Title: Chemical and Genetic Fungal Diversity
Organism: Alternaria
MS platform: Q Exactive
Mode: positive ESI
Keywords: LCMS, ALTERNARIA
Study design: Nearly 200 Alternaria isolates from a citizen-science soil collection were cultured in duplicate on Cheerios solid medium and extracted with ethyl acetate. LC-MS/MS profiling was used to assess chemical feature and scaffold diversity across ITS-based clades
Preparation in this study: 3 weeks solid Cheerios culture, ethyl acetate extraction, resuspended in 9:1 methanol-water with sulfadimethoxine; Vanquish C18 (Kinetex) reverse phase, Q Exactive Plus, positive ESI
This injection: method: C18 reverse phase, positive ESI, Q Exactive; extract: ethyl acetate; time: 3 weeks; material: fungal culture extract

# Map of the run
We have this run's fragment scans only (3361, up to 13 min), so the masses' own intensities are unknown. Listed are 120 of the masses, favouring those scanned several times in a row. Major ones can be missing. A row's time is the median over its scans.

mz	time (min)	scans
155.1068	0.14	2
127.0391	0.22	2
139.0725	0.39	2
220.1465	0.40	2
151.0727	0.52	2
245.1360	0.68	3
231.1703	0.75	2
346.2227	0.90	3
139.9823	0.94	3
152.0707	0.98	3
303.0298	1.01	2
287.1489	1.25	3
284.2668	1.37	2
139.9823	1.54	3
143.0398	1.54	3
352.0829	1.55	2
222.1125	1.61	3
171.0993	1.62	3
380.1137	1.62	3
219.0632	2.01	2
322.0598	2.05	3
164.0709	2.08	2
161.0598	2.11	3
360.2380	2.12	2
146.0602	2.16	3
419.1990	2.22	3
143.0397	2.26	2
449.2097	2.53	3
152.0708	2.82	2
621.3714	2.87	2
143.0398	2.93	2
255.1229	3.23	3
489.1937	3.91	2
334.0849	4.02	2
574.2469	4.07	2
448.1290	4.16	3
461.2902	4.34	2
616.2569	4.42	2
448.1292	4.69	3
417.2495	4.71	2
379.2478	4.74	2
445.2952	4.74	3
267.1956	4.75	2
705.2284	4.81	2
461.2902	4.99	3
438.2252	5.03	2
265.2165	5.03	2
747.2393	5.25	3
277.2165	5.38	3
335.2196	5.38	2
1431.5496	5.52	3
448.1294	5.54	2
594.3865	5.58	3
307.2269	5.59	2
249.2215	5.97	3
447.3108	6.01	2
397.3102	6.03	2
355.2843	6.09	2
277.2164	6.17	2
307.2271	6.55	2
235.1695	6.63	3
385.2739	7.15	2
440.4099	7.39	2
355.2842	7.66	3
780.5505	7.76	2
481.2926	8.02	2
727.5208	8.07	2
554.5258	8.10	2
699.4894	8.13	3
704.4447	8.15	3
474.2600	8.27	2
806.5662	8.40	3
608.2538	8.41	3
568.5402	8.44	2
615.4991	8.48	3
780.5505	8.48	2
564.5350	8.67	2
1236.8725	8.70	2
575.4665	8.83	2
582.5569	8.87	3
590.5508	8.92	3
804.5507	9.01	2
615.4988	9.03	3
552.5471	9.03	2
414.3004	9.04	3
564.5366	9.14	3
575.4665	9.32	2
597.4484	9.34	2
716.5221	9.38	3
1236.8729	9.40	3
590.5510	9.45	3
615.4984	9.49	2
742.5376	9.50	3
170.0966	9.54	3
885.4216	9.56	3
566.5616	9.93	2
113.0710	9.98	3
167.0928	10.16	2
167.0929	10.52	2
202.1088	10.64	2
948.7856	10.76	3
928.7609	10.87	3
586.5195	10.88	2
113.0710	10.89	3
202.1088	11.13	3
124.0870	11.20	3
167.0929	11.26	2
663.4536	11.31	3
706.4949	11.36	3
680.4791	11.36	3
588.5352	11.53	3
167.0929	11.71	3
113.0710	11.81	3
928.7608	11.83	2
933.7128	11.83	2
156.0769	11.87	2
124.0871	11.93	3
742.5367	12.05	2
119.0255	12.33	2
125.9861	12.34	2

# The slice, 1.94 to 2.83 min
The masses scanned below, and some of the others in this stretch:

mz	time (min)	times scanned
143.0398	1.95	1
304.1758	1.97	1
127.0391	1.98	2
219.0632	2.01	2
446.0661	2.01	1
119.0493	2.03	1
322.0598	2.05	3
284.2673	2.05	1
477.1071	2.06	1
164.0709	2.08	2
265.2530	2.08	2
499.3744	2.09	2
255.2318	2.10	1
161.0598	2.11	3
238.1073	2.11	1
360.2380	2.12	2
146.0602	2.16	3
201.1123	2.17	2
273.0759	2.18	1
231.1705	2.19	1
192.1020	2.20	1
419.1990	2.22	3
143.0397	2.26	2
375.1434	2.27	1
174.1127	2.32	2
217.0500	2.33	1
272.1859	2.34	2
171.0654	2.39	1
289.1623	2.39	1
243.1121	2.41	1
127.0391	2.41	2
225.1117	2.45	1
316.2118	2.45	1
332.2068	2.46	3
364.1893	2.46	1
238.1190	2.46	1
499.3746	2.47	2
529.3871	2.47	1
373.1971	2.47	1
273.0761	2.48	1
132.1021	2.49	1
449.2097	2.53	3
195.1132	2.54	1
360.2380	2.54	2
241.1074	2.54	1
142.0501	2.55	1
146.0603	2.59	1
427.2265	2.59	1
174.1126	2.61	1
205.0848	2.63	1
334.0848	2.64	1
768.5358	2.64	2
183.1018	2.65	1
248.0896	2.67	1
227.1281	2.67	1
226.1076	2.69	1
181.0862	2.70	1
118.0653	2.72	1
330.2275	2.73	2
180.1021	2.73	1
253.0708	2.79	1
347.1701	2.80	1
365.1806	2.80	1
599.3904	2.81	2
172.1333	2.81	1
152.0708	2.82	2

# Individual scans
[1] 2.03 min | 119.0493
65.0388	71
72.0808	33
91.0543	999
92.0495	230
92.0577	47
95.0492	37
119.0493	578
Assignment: The ion is C8H7O+.
Fragment ions:
65.0388 = C5H5+
91.0543 = C7H7+
119.0493 = C8H7O+ precursor

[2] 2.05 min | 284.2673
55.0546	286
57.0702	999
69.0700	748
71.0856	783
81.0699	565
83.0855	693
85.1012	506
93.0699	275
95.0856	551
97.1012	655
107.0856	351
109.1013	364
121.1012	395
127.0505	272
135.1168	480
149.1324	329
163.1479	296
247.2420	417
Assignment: Low-mass fragments fit 83.0855 C6H11+, 81.0699 C6H9+, 71.0856 C5H11+, 69.0700 C5H9+, 57.0702 C4H9+, 55.0546 C4H7+.

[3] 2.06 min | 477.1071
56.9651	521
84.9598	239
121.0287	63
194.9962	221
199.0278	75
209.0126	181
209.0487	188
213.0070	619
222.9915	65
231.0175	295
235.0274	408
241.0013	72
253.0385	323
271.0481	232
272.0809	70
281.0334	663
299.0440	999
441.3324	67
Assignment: Likely metal adduct ion.

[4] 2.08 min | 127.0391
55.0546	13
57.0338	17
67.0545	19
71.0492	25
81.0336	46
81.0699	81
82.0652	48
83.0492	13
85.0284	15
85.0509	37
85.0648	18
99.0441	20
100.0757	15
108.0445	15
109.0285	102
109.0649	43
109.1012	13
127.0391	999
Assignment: The ion is C6H7O3+.

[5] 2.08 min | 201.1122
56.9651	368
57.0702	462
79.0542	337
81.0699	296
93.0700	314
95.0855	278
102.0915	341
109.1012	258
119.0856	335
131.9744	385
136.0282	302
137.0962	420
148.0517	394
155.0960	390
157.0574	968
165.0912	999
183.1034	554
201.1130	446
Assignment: Likely formula C10H16O4 ([M+H]+, ion C10H17O4+).

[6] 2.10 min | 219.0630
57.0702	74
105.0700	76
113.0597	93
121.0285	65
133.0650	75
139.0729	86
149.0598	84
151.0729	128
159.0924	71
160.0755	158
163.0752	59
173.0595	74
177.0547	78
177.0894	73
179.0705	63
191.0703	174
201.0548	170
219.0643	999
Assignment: Tentative composition C10H12NaO4+. A better scan would help confirm this.

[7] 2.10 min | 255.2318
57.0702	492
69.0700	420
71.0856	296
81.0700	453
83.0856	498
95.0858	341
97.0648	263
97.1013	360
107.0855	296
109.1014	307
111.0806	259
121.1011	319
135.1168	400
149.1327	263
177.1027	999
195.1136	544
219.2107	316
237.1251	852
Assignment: The ion is C16H31O2+.
Fragment ions:
57.0702 = C4H9+
69.0700 = C5H9+
71.0856 = C5H11+
81.0700 = C6H9+
83.0856 = C6H11+
95.0858 = C7H11+
97.0648 = C6H9O+
97.1013 = C7H13+
107.0855 = C8H11+
109.1014 = C8H13+
111.0806 = C7H11O+
135.1168 = C10H15+
219.2107 = C16H27+

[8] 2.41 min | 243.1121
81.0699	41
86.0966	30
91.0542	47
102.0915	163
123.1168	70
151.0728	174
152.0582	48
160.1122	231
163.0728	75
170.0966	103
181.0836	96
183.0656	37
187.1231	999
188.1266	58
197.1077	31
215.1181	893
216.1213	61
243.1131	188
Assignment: The ion is C14H15N2O2+.
Fragment ions:
81.0699 = C6H9+
91.0542 = C7H7+
160.1122 = C11H14N+
170.0966 = C12H12N+
187.1231 = C12H15N2+
215.1181 = C13H15N2O+
243.1131 = C14H15N2O2+ precursor
Structure candidates, most likely first:
cyclo(6,7-en-Pro-Phe), O=C1NC(Cc2ccccc2)C(=O)N2CCC=C12 as [M+H]+, p=7%
Penicillatide B, O=C1NC(O)(Cc2ccccc2)C(=O)N2CCCC12 as [M+H-H2O]+, p=3%
none of these, p=90%

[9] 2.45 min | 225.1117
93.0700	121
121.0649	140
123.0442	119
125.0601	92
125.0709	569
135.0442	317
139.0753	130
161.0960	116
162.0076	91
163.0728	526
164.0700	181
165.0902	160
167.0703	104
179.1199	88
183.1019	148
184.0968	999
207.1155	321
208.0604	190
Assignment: The ion is C12H17O4+. A better scan would help confirm this. Some main peaks are unassigned, so the spectrum may be mixed.

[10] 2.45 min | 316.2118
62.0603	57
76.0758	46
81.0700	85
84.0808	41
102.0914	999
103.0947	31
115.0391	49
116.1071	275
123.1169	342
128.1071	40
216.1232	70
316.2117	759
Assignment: Tentatively COC(=O)CCC(=O)OCCN1C(C)(C)CC(O)CC1(C)C or a related isomer (C16H29NO5, [M+H]+). Likely class: Fatty Acyls.
Fragment ions:
62.0603 = C2H8NO+
76.0758 = C3H10NO+
81.0700 = C6H9+
84.0808 = C5H10N+
102.0914 = C5H12NO+
115.0391 = C5H7O3+
116.1071 = C6H14NO+
123.1169 = C9H15+
128.1071 = C7H14NO+
216.1232 = C10H18NO4+
316.2117 = C16H30NO5+ precursor
Structure candidates for C16H29NO5 [M+H]+, most likely first:
COC(=O)CCC(=O)OCCN1C(C)(C)CC(O)CC1(C)C, p=21%
C=C(CC(=O)OC)OOCCN1C(C)(C)CC(O)CC1(C)C, p=6%
COC(=O)CCC(=O)OCCN1C(C)(C)CCC(O)C1(C)C, p=5%
COC(=O)CCC(=O)OC1CC(C)(C)N(CCO)C(C)(C)C1 (in silico), p=3%
none of these, p=65%

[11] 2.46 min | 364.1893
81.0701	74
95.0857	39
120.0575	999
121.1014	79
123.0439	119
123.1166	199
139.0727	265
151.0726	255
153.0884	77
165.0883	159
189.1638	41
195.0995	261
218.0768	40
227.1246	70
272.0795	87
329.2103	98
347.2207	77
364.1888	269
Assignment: Likely formula C17H30ClNO5 ([M+H]+, ion C17H31ClNO5+).
Fragment ions:
81.0701 = C6H9+
120.0575 = C5H11ClN+
123.0439 = C7H7O2+
123.1166 = C9H15+
189.1638 = C14H21+
364.1888 = C17H31ClNO5+ precursor
Structure candidates for C17H30ClNO5 [M+H]+, most likely first:
CC1(C)CC(OC(=O)CCC(=O)OCCO)CC(C)(C)N1CCCl (in silico), p=18%
none of these, p=82%

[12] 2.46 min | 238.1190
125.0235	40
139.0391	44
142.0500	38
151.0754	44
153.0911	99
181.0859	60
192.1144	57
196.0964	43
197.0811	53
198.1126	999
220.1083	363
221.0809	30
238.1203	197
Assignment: Tentative composition C11H16N3O3+. A better scan would help confirm this.
Fragment ions:
139.0391 = C7H7O3+
151.0754 = C9H11O2+
153.0911 = C9H13O2+
181.0859 = C10H13O3+
196.0964 = C10H14NO3+
198.1126 = C10H16NO3+
220.1083 = C11H14N3O2+
238.1203 = C11H16N3O3+ precursor

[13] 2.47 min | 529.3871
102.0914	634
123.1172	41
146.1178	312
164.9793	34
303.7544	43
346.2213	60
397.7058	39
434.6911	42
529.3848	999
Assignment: Tentative composition C28H53N2O7+.
Fragment ions:
102.0914 = C5H12NO+
123.1172 = C9H15+
146.1178 = C7H16NO2+
529.3848 = C28H53N2O7+ precursor

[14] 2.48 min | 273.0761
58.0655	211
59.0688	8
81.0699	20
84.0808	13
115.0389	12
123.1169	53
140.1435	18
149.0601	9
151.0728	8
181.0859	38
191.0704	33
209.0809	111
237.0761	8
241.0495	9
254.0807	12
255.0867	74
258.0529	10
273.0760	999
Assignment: Likely formula C15H12O5 ([M+H]+, ion C15H13O5+).

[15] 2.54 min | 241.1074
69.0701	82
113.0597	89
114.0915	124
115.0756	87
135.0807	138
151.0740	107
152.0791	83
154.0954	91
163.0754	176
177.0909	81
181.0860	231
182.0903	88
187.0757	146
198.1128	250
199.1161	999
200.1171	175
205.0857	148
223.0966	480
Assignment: Likely formula C12H16O5 ([M+H]+, ion C12H17O5+).

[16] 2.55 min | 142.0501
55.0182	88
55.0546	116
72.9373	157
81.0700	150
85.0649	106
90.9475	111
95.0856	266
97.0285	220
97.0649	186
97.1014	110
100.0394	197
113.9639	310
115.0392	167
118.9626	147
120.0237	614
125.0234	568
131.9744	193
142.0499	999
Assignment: Tentative composition C6H8NO3+. A better scan would help confirm this.

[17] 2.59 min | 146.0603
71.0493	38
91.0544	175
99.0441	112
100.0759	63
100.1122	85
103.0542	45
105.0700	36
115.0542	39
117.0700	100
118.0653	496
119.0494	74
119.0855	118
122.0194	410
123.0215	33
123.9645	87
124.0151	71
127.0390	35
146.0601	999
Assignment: Tentative composition C9H8NO+.

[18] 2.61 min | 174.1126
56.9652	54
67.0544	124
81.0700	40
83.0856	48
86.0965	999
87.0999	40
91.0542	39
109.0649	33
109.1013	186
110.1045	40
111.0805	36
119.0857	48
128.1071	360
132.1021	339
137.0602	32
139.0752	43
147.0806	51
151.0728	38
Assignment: Tentatively N-acetyl-l-leucine, CC(=O)NC(CC(C)C)C(=O)O or a related isomer (C8H15NO3, [M+H]+). Likely class: Carboxylic acids and derivatives.
Fragment ions:
67.0544 = C5H7+
83.0856 = C6H11+
86.0965 = C5H12N+
128.1071 = C7H14NO+
132.1021 = C6H14NO2+
139.0752 = C8H11O2+

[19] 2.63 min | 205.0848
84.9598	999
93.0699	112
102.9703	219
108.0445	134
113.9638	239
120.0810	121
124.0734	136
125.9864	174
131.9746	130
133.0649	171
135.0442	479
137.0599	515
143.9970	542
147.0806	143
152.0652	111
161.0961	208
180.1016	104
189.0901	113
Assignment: Mass differences fit CO2 to 161.0961. Low-mass fragments fit 137.0599 C8H9O2+, 93.0699 C7H9+.

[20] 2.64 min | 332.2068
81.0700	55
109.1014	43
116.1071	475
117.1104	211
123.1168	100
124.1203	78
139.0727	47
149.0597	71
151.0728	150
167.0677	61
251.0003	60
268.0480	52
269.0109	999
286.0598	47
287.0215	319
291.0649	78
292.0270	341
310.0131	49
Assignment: Tentative composition C16H30NO6+. A better scan would help confirm this. Some main peaks are unassigned, so the spectrum may be mixed.

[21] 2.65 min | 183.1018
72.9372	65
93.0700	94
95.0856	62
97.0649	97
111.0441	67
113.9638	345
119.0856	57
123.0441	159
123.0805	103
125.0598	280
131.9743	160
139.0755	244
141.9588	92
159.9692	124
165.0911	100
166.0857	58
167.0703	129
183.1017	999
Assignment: Likely formula C10H14O3 ([M+H]+, ion C10H15O3+).
Fragment ions:
93.0700 = C7H9+
95.0856 = C7H11+
97.0649 = C6H9O+
111.0441 = C6H7O2+
119.0856 = C9H11+
123.0441 = C7H7O2+
123.0805 = C8H11O+
125.0598 = C7H9O2+
139.0755 = C8H11O2+
165.0911 = C10H13O2+
167.0703 = C9H11O3+
183.1017 = C10H15O3+ precursor
Structure candidates for C10H14O3 [M+H]+, most likely first:
Ramulosin, CC1CC2CCCC(O)=C2C(=O)O1, p=10%
none of these, p=90%

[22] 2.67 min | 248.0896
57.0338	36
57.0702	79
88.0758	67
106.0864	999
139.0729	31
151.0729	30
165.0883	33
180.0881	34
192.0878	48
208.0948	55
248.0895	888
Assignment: Tentative composition C11H15NNaO4+.
Fragment ions:
57.0702 = C4H9+
88.0758 = C4H10NO+
106.0864 = C4H12NO2+
248.0895 = C11H15NNaO4+ precursor

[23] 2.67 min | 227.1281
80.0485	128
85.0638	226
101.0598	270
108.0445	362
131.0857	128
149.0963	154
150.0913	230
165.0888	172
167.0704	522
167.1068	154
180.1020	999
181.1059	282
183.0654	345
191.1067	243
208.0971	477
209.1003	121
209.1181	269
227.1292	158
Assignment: Tentative composition C12H19O4+. Some main peaks are unassigned, so the spectrum may be mixed.

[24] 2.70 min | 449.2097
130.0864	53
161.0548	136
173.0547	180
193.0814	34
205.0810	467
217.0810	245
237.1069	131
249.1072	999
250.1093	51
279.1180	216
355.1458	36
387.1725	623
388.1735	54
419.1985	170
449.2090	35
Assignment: Mass differences fit CH2O to 419.1985. Low-mass fragments fit 130.0864 C6H12NO2+.

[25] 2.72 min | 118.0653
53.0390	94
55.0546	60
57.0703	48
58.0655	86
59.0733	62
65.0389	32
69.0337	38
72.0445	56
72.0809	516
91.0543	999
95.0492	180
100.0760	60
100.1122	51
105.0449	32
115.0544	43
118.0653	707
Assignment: Tentative composition C8H8N+. Likely class: Benzene and substituted derivatives.
Fragment ions:
53.0390 = C4H5+
91.0543 = C7H7+
118.0653 = C8H8N+ precursor

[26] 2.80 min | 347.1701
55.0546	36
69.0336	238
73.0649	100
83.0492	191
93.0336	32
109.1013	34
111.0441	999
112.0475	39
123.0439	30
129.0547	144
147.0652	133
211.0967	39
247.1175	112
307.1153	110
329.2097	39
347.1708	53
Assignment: The ion is C16H27O8+.
Fragment ions:
69.0336 = C4H5O+
73.0649 = C4H9O+
83.0492 = C5H7O+
111.0441 = C6H7O2+
129.0547 = C6H9O3+
147.0652 = C6H11O4+
247.1175 = C11H19O6+
347.1708 = C16H27O8+ precursor

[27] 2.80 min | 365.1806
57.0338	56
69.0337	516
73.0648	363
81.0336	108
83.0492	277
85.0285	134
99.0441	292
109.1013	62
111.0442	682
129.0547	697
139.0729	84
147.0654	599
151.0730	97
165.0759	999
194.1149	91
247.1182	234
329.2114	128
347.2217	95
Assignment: Likely formula C16H28O9 ([M+H]+, ion C16H29O9+).
Fragment ions:
57.0338 = C3H5O+
69.0337 = C4H5O+
73.0648 = C4H9O+
81.0336 = C5H5O+
83.0492 = C5H7O+
85.0285 = C4H5O2+
99.0441 = C5H7O2+
109.1013 = C8H13+
111.0442 = C6H7O2+
129.0547 = C6H9O3+
147.0654 = C6H11O4+
165.0759 = C6H13O5+
247.1182 = C11H19O6+

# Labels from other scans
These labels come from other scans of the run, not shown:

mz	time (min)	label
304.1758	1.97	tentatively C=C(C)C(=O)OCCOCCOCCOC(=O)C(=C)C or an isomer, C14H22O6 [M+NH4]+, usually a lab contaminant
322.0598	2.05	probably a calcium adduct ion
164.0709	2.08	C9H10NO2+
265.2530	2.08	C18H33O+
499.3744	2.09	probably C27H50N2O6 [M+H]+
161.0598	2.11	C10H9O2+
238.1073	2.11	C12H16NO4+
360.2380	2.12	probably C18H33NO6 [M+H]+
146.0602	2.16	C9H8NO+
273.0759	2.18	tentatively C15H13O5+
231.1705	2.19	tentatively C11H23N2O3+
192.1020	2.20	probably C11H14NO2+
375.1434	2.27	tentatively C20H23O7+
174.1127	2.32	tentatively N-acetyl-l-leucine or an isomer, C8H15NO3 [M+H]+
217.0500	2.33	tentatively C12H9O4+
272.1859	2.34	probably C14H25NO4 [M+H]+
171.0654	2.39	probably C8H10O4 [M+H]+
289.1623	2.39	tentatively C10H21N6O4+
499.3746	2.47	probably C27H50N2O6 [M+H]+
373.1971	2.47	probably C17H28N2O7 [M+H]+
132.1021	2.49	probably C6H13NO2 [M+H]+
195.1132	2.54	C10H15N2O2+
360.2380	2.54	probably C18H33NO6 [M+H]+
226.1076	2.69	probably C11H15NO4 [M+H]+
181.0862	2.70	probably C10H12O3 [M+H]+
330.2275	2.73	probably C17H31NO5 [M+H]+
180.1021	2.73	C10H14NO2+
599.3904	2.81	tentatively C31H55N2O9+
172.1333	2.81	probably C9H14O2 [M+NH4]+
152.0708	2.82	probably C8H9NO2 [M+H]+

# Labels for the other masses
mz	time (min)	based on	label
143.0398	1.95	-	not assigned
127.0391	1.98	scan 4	probably C6H7O3+
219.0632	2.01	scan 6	tentatively C10H12NaO4+
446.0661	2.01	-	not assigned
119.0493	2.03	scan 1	C8H7O+
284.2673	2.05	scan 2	not assigned
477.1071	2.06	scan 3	probably a metal adduct ion
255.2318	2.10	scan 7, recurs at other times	C16H31O2+ (perhaps background, or a peak's tail)
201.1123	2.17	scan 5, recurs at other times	probably C10H16O4 [M+H]+ (perhaps background, or a peak's tail)
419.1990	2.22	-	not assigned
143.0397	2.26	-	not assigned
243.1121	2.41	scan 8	C14H15N2O2+
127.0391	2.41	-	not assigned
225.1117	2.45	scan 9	probably C12H17O4+ (the spectrum may be mixed)
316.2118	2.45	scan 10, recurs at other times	tentatively COC(=O)CCC(=O)OCCN1C(C)(C)CC(O)CC1(C)C or an isomer, C16H29NO5 [M+H]+, usually a lab contaminant (perhaps background, or a peak's tail)
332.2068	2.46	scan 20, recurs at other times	tentatively C16H30NO6+ (the spectrum may be mixed) (perhaps background, or a peak's tail)
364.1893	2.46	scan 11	probably C17H30ClNO5 [M+H]+
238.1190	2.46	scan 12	tentatively C11H16N3O3+
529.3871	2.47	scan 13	tentatively C28H53N2O7+
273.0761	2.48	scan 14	probably C15H12O5 [M+H]+
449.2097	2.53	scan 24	not assigned
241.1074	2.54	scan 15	probably C12H16O5 [M+H]+
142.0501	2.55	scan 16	tentatively C6H8NO3+
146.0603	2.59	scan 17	tentatively C9H8NO+
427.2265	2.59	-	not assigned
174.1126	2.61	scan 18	tentatively N-acetyl-l-leucine or an isomer, C8H15NO3 [M+H]+
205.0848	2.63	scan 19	not assigned
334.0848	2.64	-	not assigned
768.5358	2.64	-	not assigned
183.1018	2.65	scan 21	probably C10H14O3 [M+H]+
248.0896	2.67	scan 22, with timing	probably [M+Na]+ of the molecule that gives 226.1076 (C11H15NO4)
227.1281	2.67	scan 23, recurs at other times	tentatively C12H19O4+ (the spectrum may be mixed) (perhaps background, or a peak's tail)
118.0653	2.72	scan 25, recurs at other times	tentatively C8H8N+ (perhaps background, or a peak's tail)
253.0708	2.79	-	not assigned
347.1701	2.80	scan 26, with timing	probably [M+H-H2O]+ of the molecule that gives 365.1806 (C16H28O9)
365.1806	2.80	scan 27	probably C16H28O9 [M+H]+

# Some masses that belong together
- At 2.69 min, 2 masses probably come from one molecule, C11H15NO4: 226.1076 [M+H]+ and 248.0896 [M+Na]+.
- At 2.80 min, 2 masses probably come from one molecule, C16H28O9: 365.1806 [M+H]+ and 347.1701 [M+H-H2O]+.